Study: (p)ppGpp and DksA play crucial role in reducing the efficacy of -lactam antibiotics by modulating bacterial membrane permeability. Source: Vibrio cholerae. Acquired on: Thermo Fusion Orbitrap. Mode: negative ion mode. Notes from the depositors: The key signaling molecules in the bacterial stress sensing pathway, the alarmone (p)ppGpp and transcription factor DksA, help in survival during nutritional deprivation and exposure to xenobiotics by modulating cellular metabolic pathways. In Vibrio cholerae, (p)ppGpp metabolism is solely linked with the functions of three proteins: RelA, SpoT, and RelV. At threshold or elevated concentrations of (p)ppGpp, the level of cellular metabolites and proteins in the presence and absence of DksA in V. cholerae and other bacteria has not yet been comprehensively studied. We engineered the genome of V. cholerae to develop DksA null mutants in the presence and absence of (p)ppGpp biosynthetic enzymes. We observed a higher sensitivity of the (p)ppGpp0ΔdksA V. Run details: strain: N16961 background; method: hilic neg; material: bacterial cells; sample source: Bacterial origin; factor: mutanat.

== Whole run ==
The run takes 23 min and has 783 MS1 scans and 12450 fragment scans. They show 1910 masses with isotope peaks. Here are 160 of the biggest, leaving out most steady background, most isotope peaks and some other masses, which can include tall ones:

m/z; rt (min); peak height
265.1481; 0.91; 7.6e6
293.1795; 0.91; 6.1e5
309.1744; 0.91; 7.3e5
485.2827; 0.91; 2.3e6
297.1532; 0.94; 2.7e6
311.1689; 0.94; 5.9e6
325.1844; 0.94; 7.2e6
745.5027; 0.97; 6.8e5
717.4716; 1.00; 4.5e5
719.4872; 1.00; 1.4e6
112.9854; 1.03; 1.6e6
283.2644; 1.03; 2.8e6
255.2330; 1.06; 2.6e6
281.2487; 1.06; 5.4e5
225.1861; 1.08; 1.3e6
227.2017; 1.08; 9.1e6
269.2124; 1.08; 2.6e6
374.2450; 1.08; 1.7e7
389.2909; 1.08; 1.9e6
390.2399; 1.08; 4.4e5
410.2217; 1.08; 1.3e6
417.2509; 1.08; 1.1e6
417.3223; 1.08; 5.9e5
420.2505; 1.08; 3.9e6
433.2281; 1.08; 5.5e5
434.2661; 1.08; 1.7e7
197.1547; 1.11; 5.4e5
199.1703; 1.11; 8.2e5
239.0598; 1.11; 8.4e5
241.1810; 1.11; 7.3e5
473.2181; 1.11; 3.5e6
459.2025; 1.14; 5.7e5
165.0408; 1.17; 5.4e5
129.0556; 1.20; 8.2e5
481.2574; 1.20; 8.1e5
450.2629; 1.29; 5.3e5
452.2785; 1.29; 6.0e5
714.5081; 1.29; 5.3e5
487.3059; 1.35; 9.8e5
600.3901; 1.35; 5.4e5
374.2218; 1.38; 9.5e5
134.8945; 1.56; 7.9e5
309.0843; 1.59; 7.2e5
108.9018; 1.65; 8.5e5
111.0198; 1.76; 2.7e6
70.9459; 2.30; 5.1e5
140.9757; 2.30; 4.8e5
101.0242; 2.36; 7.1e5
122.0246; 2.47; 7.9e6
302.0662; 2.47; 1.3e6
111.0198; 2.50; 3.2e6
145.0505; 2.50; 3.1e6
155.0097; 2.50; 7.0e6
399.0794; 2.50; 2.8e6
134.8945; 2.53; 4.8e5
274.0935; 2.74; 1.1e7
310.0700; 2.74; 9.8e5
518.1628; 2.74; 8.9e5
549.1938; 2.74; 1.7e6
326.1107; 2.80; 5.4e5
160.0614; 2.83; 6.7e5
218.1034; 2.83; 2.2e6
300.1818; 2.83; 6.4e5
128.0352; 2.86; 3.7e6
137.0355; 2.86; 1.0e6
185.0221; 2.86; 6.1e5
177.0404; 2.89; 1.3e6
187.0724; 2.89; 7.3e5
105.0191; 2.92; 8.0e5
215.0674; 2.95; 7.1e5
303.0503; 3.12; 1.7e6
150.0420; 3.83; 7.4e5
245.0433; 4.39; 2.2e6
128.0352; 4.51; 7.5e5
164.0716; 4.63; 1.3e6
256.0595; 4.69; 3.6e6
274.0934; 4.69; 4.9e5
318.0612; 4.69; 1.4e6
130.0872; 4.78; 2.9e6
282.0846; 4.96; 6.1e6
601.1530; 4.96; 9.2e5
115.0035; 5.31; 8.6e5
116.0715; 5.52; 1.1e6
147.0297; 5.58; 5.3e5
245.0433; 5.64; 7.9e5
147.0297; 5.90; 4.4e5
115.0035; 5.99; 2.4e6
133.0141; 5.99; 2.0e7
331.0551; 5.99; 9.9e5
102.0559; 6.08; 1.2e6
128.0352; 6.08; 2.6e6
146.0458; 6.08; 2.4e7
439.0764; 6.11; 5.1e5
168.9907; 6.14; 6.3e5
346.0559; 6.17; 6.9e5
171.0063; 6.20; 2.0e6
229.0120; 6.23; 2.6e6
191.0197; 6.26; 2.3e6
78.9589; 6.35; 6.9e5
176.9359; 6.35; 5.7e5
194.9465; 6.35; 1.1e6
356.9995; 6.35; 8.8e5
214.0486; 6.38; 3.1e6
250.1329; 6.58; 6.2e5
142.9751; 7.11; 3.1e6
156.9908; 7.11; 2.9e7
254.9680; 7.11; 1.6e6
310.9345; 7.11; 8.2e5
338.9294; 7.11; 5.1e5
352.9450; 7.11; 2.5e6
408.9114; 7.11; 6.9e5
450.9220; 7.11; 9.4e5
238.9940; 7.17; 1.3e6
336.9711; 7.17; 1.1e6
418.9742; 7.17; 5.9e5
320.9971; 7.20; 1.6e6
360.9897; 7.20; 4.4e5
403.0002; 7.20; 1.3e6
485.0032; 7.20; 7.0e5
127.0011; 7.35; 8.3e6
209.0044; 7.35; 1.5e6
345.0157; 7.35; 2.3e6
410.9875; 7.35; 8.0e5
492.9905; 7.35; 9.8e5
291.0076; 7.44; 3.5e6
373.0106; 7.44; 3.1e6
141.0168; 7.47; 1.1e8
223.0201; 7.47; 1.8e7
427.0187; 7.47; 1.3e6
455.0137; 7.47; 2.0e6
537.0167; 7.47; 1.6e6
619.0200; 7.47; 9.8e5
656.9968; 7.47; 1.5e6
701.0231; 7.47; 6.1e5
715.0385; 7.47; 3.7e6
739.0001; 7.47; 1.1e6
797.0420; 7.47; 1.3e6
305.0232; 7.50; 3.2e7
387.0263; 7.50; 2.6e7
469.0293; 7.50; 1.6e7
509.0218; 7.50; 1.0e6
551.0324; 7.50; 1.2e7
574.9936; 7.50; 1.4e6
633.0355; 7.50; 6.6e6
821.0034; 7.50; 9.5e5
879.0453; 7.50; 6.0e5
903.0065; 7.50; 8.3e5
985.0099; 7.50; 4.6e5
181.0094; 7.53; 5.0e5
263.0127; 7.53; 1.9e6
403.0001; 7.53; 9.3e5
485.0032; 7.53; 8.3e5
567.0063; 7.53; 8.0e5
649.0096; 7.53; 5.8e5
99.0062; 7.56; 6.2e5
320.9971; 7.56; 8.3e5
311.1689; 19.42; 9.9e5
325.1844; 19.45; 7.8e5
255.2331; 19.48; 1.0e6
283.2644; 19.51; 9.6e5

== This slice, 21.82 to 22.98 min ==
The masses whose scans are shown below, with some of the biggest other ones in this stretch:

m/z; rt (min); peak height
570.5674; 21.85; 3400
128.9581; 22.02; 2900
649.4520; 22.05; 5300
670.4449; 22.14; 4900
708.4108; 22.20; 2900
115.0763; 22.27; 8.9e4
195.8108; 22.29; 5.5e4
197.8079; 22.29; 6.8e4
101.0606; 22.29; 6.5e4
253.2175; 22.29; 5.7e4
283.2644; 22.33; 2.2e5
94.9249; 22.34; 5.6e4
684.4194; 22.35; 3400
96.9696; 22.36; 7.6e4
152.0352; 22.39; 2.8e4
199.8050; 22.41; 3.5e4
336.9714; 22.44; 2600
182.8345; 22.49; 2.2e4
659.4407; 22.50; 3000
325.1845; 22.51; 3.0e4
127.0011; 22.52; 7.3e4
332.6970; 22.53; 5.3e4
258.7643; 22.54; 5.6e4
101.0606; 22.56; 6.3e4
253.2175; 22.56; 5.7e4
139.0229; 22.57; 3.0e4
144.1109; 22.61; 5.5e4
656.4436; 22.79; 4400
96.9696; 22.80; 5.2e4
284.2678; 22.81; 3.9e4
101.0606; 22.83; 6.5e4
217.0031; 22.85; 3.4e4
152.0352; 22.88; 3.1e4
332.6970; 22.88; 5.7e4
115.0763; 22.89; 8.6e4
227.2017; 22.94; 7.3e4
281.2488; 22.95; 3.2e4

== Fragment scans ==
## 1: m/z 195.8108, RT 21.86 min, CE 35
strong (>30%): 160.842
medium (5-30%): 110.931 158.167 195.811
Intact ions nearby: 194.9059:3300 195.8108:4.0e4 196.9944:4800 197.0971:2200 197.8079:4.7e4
Reads as inorganic or metal-containing ion. This scan alone may not settle the call. (p = 0.78)

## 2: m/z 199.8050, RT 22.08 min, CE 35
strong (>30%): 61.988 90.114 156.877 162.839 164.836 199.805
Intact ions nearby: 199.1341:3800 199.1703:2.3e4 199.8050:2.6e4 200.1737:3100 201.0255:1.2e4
Reads as inorganic or metal-containing ion. (p = 0.65) The spectrum may be mixed.

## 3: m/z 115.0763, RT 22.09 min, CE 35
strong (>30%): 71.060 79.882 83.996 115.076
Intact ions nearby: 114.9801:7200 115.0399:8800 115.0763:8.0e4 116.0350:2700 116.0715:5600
Best ion formula, uncertain: C6H11O2-. This scan alone may not settle the call. Much of the strong signal is not assigned to this ion.

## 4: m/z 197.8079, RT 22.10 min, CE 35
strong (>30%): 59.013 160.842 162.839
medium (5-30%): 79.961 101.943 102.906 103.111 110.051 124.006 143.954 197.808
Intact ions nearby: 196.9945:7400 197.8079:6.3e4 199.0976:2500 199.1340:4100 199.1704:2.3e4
Reads as inorganic or metal-containing ion. (p = 0.80)

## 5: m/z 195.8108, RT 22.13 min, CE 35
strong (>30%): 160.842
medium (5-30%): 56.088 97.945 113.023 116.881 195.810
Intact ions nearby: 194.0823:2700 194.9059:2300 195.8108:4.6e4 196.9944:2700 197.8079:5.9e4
Reads as inorganic or metal-containing ion. (p = 0.65)

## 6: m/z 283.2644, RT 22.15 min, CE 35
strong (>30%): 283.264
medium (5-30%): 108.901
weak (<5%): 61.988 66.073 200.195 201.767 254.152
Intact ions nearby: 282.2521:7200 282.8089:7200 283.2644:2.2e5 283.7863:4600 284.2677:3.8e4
Best ion formula, uncertain: C18H35O2-.

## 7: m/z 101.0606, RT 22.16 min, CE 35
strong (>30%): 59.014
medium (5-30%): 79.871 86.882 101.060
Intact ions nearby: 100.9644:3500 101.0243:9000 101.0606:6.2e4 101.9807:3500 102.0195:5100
C5H9O2-; most likely C5H10O2 as [M-H]-. No structure assigned. (p = 0.75).
Fragment ions: 101.060 = C5H9O2- (precursor) | 59.014 = C2H3O2- (loss of C3H6)

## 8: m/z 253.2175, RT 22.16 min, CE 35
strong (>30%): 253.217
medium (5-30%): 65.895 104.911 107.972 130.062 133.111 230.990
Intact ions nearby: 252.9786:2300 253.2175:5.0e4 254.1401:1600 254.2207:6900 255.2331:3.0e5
Best ion formula, uncertain: C16H29O2-.

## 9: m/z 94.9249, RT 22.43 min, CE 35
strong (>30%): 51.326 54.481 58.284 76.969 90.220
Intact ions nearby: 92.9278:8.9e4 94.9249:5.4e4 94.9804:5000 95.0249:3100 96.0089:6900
Reads as inorganic or metal-containing ion. This scan alone may not settle the call. (p = 0.78)

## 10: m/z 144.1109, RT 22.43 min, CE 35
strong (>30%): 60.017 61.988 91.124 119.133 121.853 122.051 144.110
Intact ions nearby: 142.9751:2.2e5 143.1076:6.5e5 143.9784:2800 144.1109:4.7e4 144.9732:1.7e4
Best ion formula, uncertain: C8H15O2-. What was isolated is the M+1 isotope of that ion.

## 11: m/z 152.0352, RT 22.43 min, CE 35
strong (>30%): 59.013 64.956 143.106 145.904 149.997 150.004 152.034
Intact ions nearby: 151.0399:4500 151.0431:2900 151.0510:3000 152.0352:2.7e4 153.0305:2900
Ion formula C7H6NO3-; adduct and structure open. This scan alone may not settle the call. Much of the strong signal is not assigned to this ion.

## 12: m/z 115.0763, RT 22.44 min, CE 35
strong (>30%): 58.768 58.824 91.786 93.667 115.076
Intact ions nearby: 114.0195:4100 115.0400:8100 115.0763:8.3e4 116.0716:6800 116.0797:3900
Best ion formula, uncertain: C6H11O2-. This scan alone may not settle the call. Much of the strong signal is not assigned to this ion.

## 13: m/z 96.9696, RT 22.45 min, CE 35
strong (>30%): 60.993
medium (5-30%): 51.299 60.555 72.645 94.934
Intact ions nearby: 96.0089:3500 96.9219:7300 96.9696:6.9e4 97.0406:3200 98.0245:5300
Best ion formula, uncertain: CH2ClO3-. This scan alone may not settle the call. (p = 0.88).
Fragment ions: 60.993 = CHO3- (loss of HCl)
Structure candidates, most likely first: Carbonic acid, O=C(O)O as [M+Cl]- (0.20) | chloromethanetriol, OC(O)(O)Cl as [M-H]- (0.09) | none of these (0.71)

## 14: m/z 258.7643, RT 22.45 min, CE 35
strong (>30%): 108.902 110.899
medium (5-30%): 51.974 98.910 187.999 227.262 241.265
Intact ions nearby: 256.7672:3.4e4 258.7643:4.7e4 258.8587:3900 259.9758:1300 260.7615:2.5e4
Reads as inorganic or metal-containing ion. This scan alone may not settle the call. (p = 0.78)

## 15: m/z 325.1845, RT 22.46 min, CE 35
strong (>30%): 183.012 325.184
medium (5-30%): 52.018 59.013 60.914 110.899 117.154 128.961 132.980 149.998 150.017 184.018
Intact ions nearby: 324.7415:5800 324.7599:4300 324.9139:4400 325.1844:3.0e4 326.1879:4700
[M-H]- of C18H30O3S; a weak lead is Dodecylbenzenesulfonic acid, CCCCCCCCCCCCc1ccc(S(=O)(=O)O)cc1 or something close to it.

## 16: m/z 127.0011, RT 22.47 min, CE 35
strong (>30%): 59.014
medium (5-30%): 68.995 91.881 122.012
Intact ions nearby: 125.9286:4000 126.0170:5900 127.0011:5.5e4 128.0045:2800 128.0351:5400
Best ion formula, uncertain: C3H2F3O2-. Much of the strong signal is not assigned to this ion.

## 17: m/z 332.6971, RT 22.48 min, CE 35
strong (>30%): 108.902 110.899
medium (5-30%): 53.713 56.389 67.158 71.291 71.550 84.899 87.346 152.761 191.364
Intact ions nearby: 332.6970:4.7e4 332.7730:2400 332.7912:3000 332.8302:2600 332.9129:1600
Reads as inorganic or metal-containing ion. This scan alone may not settle the call. (p = 0.78)

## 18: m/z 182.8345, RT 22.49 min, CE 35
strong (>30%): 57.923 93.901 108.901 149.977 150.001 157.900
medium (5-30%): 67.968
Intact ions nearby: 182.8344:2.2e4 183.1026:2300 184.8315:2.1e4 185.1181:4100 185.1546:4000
Reads as inorganic or metal-containing ion. (p = 0.65)

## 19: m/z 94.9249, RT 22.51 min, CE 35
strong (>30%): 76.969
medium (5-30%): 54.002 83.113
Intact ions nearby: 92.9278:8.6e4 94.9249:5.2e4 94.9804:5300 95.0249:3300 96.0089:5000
Reads as inorganic or metal-containing ion. This scan alone may not settle the call. (p = 0.78)

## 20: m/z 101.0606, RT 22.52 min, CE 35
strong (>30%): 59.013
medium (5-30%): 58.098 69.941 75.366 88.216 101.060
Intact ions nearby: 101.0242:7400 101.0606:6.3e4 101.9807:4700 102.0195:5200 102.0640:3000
C5H9O2-; most likely C5H10O2 as [M-H]-. No structure assigned. This scan alone may not settle the call. (p = 0.77).
Fragment ions: 101.060 = C5H9O2- (precursor) | 59.013 = C2H3O2- (loss of C3H6)

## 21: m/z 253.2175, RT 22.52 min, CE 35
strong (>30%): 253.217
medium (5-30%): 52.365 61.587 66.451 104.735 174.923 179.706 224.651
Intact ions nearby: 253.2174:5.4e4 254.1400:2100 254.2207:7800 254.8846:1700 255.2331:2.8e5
Best ion formula, uncertain: C16H29O2-. This scan alone may not settle the call.

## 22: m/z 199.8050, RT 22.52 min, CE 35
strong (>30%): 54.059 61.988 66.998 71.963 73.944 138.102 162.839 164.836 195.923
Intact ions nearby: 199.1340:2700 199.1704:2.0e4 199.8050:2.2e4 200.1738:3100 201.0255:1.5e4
Reads as inorganic or metal-containing ion. This scan alone may not settle the call. (p = 0.78) The spectrum may be mixed.

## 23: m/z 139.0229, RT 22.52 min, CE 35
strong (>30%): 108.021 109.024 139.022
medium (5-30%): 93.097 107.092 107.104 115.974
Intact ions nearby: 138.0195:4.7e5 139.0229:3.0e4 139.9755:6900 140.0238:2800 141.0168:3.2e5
Ion formula C6H4NO3-; adduct and structure open. What was isolated is the M+1 isotope of that ion.

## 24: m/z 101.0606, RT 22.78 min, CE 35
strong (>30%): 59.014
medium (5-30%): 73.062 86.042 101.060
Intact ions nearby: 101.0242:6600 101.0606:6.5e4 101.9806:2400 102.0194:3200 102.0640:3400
Ion formula C5H9O2-; adduct and structure open. (p = 0.90).
Fragment ions: 101.060 = C5H9O2- (precursor) | 59.014 = C2H3O2- (loss of C3H6)

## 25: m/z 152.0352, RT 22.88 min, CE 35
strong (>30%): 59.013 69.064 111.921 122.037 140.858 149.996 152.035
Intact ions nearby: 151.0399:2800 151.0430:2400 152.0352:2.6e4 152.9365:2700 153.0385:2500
C7H6NO3-; most likely C7H7NO3 as [M-H]-. No structure assigned.

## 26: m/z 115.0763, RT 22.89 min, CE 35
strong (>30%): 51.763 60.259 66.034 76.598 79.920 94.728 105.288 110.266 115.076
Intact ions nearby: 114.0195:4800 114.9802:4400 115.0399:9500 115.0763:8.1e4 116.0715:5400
Best ion formula, uncertain: C6H11O2-. This scan alone may not settle the call. Much of the strong signal is not assigned to this ion.

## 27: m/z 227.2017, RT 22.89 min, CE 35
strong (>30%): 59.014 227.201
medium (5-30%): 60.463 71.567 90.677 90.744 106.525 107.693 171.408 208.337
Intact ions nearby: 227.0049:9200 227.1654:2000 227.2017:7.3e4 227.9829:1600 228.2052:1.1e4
Ion formula C14H27O2-; adduct and structure open. This scan alone may not settle the call.

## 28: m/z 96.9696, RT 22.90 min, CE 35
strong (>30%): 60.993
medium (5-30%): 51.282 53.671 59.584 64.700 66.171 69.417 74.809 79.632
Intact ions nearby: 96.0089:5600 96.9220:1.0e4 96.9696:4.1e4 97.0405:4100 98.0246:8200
Best ion formula, uncertain: CH2ClO3-. This scan alone may not settle the call. Much of the strong signal is not assigned to this ion.

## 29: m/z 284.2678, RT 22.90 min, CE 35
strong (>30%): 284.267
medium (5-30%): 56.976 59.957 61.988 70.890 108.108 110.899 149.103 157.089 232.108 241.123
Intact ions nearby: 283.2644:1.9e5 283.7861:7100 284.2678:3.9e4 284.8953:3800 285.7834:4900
Best ion formula, uncertain: C18H35O2-. What was isolated is the M+1 isotope of that ion.

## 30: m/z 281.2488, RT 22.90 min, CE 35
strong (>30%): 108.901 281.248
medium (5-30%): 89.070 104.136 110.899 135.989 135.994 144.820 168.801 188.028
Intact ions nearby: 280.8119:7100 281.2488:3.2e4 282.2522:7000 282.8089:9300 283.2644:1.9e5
Best ion formula, uncertain: C18H33O2-. Much of the strong signal is not assigned to this ion.

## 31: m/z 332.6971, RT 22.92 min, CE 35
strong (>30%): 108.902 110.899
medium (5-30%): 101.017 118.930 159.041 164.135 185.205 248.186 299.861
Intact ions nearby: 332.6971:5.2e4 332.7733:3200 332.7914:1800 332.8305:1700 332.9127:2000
Reads as inorganic or metal-containing ion. This scan alone may not settle the call. (p = 0.78)

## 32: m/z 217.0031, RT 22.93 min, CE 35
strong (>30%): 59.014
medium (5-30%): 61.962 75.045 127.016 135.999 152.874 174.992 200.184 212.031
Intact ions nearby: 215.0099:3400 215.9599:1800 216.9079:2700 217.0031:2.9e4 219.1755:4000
Mass differences fit C2H2O to 174.992. Tentative formulas, best first: C4H11O6P2-, score 0.08. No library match.

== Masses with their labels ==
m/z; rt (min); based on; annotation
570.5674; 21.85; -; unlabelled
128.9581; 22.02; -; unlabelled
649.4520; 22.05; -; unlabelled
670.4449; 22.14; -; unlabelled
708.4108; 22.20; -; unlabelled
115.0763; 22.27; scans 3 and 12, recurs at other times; tentatively C6H11O2- (the spectrum may be mixed) (perhaps background, or a peak's tail)
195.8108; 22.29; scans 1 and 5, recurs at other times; probably an inorganic or metal-containing ion (perhaps background, or a peak's tail)
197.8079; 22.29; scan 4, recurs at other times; probably an inorganic or metal-containing ion (perhaps background, or a peak's tail)
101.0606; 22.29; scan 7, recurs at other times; probably C5H10O2 [M-H]- (perhaps background, or a peak's tail)
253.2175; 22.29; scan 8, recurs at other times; tentatively C16H29O2- (perhaps background, or a peak's tail)
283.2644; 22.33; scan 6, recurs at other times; tentatively C18H35O2- (perhaps background, or a peak's tail)
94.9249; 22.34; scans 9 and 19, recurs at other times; probably an inorganic or metal-containing ion (perhaps background, or a peak's tail)
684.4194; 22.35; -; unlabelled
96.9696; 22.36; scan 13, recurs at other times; tentatively CH2ClO3- (perhaps background, or a peak's tail)
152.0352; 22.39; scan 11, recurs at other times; probably C7H6NO3- (the spectrum may be mixed) (perhaps background, or a peak's tail)
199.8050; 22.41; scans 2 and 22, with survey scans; probably an isotope peak of 197.8079
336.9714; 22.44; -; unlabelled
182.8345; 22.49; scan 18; probably an inorganic or metal-containing ion
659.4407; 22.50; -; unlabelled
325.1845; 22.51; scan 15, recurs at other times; tentatively Dodecylbenzenesulfonic acid or an isomer, C18H30O3S [M-H]-, usually a lab contaminant (perhaps background, or a peak's tail)
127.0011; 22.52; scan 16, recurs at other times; tentatively C3H2F3O2- (the spectrum may be mixed) (perhaps background, or a peak's tail)
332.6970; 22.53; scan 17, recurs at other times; probably an inorganic or metal-containing ion (perhaps background, or a peak's tail)
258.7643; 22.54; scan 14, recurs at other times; probably an inorganic or metal-containing ion (perhaps background, or a peak's tail)
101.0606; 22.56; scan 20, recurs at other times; probably C5H10O2 [M-H]- (perhaps background, or a peak's tail)
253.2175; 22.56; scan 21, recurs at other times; tentatively C16H29O2- (perhaps background, or a peak's tail)
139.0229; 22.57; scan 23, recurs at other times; perhaps an isotope peak of C6H4NO3- (perhaps background, or a peak's tail)
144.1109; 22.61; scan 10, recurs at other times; perhaps an isotope peak of C8H15O2- (perhaps background, or a peak's tail)
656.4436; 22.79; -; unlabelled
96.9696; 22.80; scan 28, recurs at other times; tentatively CH2ClO3- (the spectrum may be mixed) (perhaps background, or a peak's tail)
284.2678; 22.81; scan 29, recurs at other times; perhaps an isotope peak of C18H35O2- (perhaps background, or a peak's tail)
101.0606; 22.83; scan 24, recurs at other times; C5H9O2- (perhaps background, or a peak's tail)
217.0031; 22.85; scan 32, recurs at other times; unlabelled (perhaps background, or a peak's tail)
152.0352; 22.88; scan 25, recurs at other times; probably C7H7NO3 [M-H]- (perhaps background, or a peak's tail)
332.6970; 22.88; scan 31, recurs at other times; probably an inorganic or metal-containing ion (perhaps background, or a peak's tail)
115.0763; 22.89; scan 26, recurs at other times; tentatively C6H11O2- (the spectrum may be mixed) (perhaps background, or a peak's tail)
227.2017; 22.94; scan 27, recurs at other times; probably C14H27O2- (perhaps background, or a peak's tail)
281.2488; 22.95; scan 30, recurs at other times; tentatively C18H33O2- (the spectrum may be mixed) (perhaps background, or a peak's tail)